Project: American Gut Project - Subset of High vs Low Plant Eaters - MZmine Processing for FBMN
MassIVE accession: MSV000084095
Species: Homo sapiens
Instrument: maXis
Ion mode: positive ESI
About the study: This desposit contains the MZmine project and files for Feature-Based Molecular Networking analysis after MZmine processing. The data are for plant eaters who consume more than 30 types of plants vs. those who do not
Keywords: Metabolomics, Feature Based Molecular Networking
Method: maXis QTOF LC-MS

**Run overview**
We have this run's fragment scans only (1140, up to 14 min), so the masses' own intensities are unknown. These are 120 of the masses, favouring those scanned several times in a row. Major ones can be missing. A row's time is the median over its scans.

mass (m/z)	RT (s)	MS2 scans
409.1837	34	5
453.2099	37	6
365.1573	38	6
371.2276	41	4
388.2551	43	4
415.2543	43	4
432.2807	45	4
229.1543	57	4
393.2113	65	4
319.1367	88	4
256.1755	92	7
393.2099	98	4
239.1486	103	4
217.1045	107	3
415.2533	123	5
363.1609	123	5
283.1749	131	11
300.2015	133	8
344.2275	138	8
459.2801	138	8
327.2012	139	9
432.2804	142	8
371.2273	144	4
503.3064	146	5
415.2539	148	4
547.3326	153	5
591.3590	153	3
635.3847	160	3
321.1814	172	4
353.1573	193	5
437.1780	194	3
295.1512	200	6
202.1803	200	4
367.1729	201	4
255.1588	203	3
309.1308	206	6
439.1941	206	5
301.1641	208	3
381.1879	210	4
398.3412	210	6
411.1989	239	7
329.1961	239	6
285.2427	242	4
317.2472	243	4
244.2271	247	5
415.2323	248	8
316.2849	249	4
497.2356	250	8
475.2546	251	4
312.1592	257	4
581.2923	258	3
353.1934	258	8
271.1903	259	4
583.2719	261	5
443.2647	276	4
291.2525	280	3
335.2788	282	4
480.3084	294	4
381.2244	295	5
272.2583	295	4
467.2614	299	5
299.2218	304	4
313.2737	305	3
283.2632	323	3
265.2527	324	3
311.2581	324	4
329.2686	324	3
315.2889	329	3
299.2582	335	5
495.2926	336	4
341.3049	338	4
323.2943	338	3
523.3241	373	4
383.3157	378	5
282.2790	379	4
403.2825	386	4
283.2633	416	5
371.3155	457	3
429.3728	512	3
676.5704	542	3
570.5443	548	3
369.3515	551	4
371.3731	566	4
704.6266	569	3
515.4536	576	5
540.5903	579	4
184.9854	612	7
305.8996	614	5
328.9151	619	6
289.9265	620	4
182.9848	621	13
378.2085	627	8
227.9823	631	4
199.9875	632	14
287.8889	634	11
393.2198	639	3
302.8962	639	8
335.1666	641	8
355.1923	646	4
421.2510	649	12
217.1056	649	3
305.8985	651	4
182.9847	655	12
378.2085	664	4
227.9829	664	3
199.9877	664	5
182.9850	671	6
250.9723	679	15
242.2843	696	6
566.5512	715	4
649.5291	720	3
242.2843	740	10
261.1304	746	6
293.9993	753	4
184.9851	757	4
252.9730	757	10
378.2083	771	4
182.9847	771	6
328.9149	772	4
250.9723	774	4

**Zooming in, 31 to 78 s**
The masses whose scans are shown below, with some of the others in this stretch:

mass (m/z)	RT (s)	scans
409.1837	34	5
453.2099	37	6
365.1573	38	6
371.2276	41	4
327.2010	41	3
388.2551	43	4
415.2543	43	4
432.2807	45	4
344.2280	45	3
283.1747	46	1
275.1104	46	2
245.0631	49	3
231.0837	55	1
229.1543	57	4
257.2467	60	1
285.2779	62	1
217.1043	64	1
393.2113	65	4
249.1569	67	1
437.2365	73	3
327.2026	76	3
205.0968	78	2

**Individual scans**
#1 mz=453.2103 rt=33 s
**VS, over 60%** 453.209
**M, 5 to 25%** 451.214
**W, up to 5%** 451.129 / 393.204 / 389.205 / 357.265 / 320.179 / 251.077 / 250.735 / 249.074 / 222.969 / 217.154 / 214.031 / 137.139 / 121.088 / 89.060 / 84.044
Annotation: By mass alone: 89.060 C4H9O2+, 84.044 C4H6NO+.

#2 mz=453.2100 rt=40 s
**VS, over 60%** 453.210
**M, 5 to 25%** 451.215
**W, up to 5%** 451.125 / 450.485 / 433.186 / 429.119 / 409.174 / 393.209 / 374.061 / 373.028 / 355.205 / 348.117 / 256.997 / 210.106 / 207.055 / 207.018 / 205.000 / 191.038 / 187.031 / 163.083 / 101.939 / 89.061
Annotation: Ion formula probably C18H38KO10+. This ion alone may not settle the call.

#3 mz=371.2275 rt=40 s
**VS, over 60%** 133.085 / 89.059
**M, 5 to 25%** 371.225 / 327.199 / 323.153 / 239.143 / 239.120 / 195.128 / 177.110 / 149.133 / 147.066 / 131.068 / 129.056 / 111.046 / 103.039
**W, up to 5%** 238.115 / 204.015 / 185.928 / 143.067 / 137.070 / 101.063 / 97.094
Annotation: Ion formula C16H35O9+; adduct and structure open. Estimated probability 0.93.
Peaks: 89.059 = C4H9O2+ | 103.039 = C4H7O3+ | 133.085 = C6H13O3+ | 149.133 = C11H17+ | 177.110 = C8H17O4+ | 327.199 = C14H31O8+ loss of C2H4O | 371.225 = C16H35O9+ precursor

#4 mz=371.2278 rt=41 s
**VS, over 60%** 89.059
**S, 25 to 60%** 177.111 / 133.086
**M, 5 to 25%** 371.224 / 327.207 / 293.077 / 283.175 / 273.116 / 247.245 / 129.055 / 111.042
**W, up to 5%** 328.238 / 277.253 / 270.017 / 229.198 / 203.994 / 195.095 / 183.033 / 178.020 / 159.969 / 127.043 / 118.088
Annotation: Ion formula probably C16H35O9+. Estimated probability 0.82.
Peaks: 89.059 = C4H9O2+ | 177.111 = C8H17O4+ | 273.116 = C9H21O9+ loss of C7H14 | 371.224 = C16H35O9+ precursor

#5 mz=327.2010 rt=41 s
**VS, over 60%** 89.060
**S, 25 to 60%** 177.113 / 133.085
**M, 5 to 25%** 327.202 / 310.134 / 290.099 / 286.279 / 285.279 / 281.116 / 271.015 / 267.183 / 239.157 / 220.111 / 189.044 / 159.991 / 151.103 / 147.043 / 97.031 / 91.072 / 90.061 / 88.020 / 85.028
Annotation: [M+H]+ of C14H30O8, probably heptaethylene glycol, OCCOCCOCCOCCOCCOCCOCCO. Estimated probability 0.84.
Peaks: 85.028 = C4H5O2+ | 89.060 = C4H9O2+ (*CCOCCO) | 133.085 = C6H13O3+ (*CCOCCOCCO) | 147.043 = C9H7O2+ | 327.202 = C14H31O8+ precursor
Ranked candidates for C14H30O8 [M+H]+: heptaethylene glycol, OCCOCCOCCOCCOCCOCCOCCO 0.84 | none of these 0.16

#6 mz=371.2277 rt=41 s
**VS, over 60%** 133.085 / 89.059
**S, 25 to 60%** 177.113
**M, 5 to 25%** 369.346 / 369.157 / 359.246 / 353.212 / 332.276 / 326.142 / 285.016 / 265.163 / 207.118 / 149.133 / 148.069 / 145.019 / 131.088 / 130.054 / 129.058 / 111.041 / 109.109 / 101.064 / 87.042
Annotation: Ion formula probably C16H35O9+. Estimated probability 0.86.
Peaks: 89.059 = C4H9O2+ | 133.085 = C6H13O3+ | 149.133 = C11H17+ | 265.163 = C12H25O6+

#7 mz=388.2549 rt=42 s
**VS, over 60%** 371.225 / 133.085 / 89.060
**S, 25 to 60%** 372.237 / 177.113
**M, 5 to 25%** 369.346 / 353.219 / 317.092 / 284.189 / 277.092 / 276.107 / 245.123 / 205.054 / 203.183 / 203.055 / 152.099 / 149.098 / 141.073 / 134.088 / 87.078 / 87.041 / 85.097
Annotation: Ion formula probably C16H38NO9+. Estimated probability 0.61.
Peaks: 89.060 = C4H9O2+ | 133.085 = C6H13O3+ | 177.113 = C11H15NO+• | 371.225 = C16H35O9+ loss of NH3

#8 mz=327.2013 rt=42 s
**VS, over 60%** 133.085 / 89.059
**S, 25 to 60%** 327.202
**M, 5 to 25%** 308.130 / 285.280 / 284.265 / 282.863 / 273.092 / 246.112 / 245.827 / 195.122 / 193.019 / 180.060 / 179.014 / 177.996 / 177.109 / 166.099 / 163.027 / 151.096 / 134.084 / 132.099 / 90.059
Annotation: Best structure, with high confidence: heptaethylene glycol, OCCOCCOCCOCCOCCOCCOCCO (C14H30O8, [M+H]+). Estimated probability 0.96.
Peaks: 89.059 = C4H9O2+ (*CCOCCO) | 133.085 = C6H13O3+ (*CCOCCOCCO) | 151.096 = C6H15O4+ (*OCCOCCOCCO) | 195.122 = C8H19O5+ (*OCCOCCOCCOCCO) | 327.202 = C14H31O8+ precursor
Ranked candidates for C14H30O8 [M+H]+: heptaethylene glycol, OCCOCCOCCOCCOCCOCCOCCO 0.96 | none of these 0.04

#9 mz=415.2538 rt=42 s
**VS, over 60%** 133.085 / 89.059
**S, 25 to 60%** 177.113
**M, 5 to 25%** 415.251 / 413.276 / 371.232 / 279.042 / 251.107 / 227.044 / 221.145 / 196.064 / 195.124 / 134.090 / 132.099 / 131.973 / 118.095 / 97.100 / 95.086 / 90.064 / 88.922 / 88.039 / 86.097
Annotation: [M+H]+ of C18H38O10, probably Nonaethylene glycol, OCCOCCOCCOCCOCCOCCOCCOCCOCCO. Estimated probability 0.81.
Peaks: 89.059 = C4H9O2+ (*CCOCCO) | 95.086 = C7H11+ | 97.100 = C7H13+ | 133.085 = C6H13O3+ (*CCOCCOCCO) | 415.251 = C18H39O10+ precursor
Ranked candidates for C18H38O10 [M+H]+: Nonaethylene glycol, OCCOCCOCCOCCOCCOCCOCCOCCOCCO 0.81 | OCCOCCOCCOCC(COCCO)COCCOCCOCCO 0.04 | COCOCOCCCOCOCCCOCOCCCOCCOCCO 0.03 | none of these 0.12

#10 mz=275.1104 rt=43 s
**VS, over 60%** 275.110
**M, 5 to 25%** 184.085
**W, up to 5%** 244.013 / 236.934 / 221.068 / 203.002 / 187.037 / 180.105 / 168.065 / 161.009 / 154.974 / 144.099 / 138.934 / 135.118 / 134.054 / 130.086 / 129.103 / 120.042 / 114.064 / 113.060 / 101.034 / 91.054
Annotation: By mass alone: 168.065 C8H10NO3+, 130.086 C6H12NO2+, 113.060 C6H9O2+, 101.034 C3H5N2O2+, 91.054 C7H7+. Possible markers: 91.054 (benzyl or tropylium).

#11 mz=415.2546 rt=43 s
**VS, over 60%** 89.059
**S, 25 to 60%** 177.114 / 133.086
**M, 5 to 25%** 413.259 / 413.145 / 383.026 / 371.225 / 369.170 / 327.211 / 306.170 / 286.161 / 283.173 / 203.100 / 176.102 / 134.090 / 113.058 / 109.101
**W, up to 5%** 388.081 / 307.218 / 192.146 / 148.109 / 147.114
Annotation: [M+H]+ of C18H38O10, probably Nonaethylene glycol, OCCOCCOCCOCCOCCOCCOCCOCCOCCO. Estimated probability 0.82.
Peaks: 89.059 = C4H9O2+ (*CCOCCO) | 109.101 = C8H13+ | 133.086 = C6H13O3+ (*CCOCCOCCO) | 283.173 = C12H27O7+ (*OCCOCCOCCOCCOCCOCCO) | 371.225 = C16H35O9+ loss of C2H4O
Ranked candidates for C18H38O10 [M+H]+: Nonaethylene glycol, OCCOCCOCCOCCOCCOCCOCCOCCOCCO 0.82 | none of these 0.18

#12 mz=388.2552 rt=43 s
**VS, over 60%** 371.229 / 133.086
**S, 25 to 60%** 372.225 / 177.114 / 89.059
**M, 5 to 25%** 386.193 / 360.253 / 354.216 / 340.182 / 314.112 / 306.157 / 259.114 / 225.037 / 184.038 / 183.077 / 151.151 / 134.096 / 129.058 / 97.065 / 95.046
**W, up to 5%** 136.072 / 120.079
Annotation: Ion formula C16H38NO9+; adduct and structure open. This scan alone may not settle the call. Estimated probability 0.96.
Peaks: 89.059 = C4H9O2+ | 97.065 = C6H9O+ | 133.086 = C6H13O3+ | 177.114 = C11H15NO+•

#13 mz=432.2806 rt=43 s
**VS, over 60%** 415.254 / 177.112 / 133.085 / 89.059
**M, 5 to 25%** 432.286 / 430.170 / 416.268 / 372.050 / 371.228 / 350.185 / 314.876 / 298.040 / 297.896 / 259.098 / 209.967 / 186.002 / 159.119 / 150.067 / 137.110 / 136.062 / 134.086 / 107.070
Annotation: Comes out with scan 9, and together they fit one molecule, C18H38O10, as [M+H]+ there and [M+NH4]+ here. So this ion is probably C18H42NO10+.
Peaks: 89.059 = C4H9O2+ | 107.070 = C4H11O3+ | 133.085 = C6H13O3+ | 150.067 = C9H10O2+• | 177.112 = C8H17O4+ | 415.254 = C18H39O10+ loss of NH3

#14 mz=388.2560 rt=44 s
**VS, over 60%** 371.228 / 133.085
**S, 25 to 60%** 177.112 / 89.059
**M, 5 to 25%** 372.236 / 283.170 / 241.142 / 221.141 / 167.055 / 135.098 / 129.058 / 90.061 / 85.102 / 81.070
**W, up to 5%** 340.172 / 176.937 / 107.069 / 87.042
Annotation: Likely Octaethylene glycol, OCCOCCOCCOCCOCCOCCOCCOCCO or a close isomer (C16H34O9, [M+NH4]+). This scan alone may not settle the call. Estimated probability 0.76.
Peaks: 81.070 = C6H9+ | 89.059 = C4H9O2+ | 107.069 = C4H11O3+ | 133.085 = C6H13O3+ | 167.055 = C5H11O6+ | 241.142 = C13H21O4+
Ranked candidates for C16H34O9 [M+NH4]+: Octaethylene glycol, OCCOCCOCCOCCOCCOCCOCCOCCO 0.38 | none of these 0.62

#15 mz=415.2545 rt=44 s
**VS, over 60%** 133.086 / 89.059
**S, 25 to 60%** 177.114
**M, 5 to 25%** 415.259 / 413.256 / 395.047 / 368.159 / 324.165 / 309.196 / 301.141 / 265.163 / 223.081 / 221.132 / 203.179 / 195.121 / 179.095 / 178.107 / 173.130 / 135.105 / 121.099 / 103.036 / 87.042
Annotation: [M+H]+ of C18H38O10, probably Nonaethylene glycol, OCCOCCOCCOCCOCCOCCOCCOCCOCCO. Estimated probability 0.80.
Peaks: 89.059 = C4H9O2+ (*CCOCCO) | 133.086 = C6H13O3+ (*CCOCCOCCO) | 195.121 = C8H19O5+ (*OCCOCCOCCOCCO) | 203.179 = C15H23+ | 221.132 = C17H17+ | 223.081 = C8H15O7+ | 265.163 = C12H25O6+ (*CCOCCOCCOCCOCCOCCO)
Ranked candidates for C18H38O10 [M+H]+: Nonaethylene glycol, OCCOCCOCCOCCOCCOCCOCCOCCOCCO 0.80 | OCCOCCOCCOCC(COCCO)COCCOCCOCCO 0.04 | none of these 0.16

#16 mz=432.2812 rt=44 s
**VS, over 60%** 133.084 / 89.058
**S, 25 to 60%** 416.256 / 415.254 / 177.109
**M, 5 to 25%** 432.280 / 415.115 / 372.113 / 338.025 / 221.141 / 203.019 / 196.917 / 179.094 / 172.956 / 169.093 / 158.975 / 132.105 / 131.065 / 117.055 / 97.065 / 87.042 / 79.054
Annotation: Elutes with scan 9, and together they fit one molecule, C18H38O10, as [M+H]+ there and [M+NH4]+ here. That would make the ion C18H42NO10+.

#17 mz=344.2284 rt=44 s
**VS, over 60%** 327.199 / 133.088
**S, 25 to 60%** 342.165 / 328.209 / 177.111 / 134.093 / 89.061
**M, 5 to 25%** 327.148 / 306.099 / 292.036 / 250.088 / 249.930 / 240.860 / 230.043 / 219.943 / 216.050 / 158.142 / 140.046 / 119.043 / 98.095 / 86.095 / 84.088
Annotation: Appears at about the same time as scan 5, and the two masses fit one molecule, C14H30O8, as [M+H]+ there and [M+NH4]+ here. The ion is then C14H34NO8+.

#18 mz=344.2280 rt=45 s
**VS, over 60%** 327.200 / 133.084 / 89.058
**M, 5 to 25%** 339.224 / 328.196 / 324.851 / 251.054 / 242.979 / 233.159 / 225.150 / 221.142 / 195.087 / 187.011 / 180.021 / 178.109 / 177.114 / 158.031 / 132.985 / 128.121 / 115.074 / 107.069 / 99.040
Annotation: Appears at about the same time as scan 5, and together they fit one molecule, C14H30O8, as [M+H]+ there and [M+NH4]+ here. That would make the ion C14H34NO8+.

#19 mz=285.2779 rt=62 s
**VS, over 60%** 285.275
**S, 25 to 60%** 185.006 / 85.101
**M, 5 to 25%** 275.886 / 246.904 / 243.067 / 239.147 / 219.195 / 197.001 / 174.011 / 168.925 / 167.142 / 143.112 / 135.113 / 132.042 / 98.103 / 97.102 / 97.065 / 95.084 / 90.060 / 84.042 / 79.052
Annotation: Ion formula probably C18H37O2+. Much of the strong signal is not assigned to this ion.

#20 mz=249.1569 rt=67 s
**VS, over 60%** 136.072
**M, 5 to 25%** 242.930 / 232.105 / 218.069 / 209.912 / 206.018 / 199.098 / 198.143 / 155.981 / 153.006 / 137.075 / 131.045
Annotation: Ion formula probably C12H22N2NaO2+. This ion alone may not settle the call. Estimated probability 0.78.
Peaks: 131.045 = C7H8NaO+ | 136.072 = C6H11NNaO+

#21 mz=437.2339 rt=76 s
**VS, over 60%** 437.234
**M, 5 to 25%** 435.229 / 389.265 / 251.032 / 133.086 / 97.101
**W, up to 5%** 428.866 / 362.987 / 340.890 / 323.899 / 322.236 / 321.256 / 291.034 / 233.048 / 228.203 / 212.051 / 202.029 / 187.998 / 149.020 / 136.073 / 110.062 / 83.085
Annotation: Ion formula probably C18H38NaO10+. This ion alone may not settle the call.

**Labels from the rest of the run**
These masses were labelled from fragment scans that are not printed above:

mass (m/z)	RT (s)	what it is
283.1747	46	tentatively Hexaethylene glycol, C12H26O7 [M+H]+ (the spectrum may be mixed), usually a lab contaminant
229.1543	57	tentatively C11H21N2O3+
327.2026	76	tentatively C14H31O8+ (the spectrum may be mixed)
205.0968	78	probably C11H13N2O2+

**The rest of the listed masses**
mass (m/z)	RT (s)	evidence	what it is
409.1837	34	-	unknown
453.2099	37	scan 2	tentatively C18H38KO10+
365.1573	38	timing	probably [M+K]+ of the molecule that gives 327.2010 (likely heptaethylene glycol), usually a lab contaminant
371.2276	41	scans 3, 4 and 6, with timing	probably [M+H]+ of the molecule that gives 388.2551 (likely Octaethylene glycol or an isomer), usually a lab contaminant
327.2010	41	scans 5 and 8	likely heptaethylene glycol, C14H30O8 [M+H]+, usually a lab contaminant
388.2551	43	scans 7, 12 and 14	likely Octaethylene glycol or an isomer, C16H34O9 [M+NH4]+, usually a lab contaminant
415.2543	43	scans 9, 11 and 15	likely Nonaethylene glycol, C18H38O10 [M+H]+, usually a lab contaminant
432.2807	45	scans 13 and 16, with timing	probably [M+NH4]+ of the molecule that gives 415.2543 (likely Nonaethylene glycol), usually a lab contaminant
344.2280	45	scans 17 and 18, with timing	probably [M+NH4]+ of the molecule that gives 327.2010 (likely heptaethylene glycol), usually a lab contaminant
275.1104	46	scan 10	unknown
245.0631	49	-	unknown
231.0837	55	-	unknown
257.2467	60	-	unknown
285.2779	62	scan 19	tentatively C18H37O2+ (the spectrum may be mixed)
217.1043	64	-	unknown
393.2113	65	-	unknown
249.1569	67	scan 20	tentatively C12H22N2NaO2+
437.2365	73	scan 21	tentatively C18H38NaO10+

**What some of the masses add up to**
- At 41 s, 3 masses probably come from one molecule, likely heptaethylene glycol (C14H30O8), usually a lab contaminant: 327.2010 [M+H]+, 344.2280 [M+NH4]+ and 365.1573 [M+K]+.
- At 43 s, 2 masses probably come from one molecule, likely Octaethylene glycol or an isomer (C16H34O9), usually a lab contaminant: 388.2551 [M+NH4]+ and 371.2276 [M+H]+.
- At 43 s, 2 masses probably come from one molecule, likely Nonaethylene glycol (C18H38O10), usually a lab contaminant: 415.2543 [M+H]+ and 432.2807 [M+NH4]+.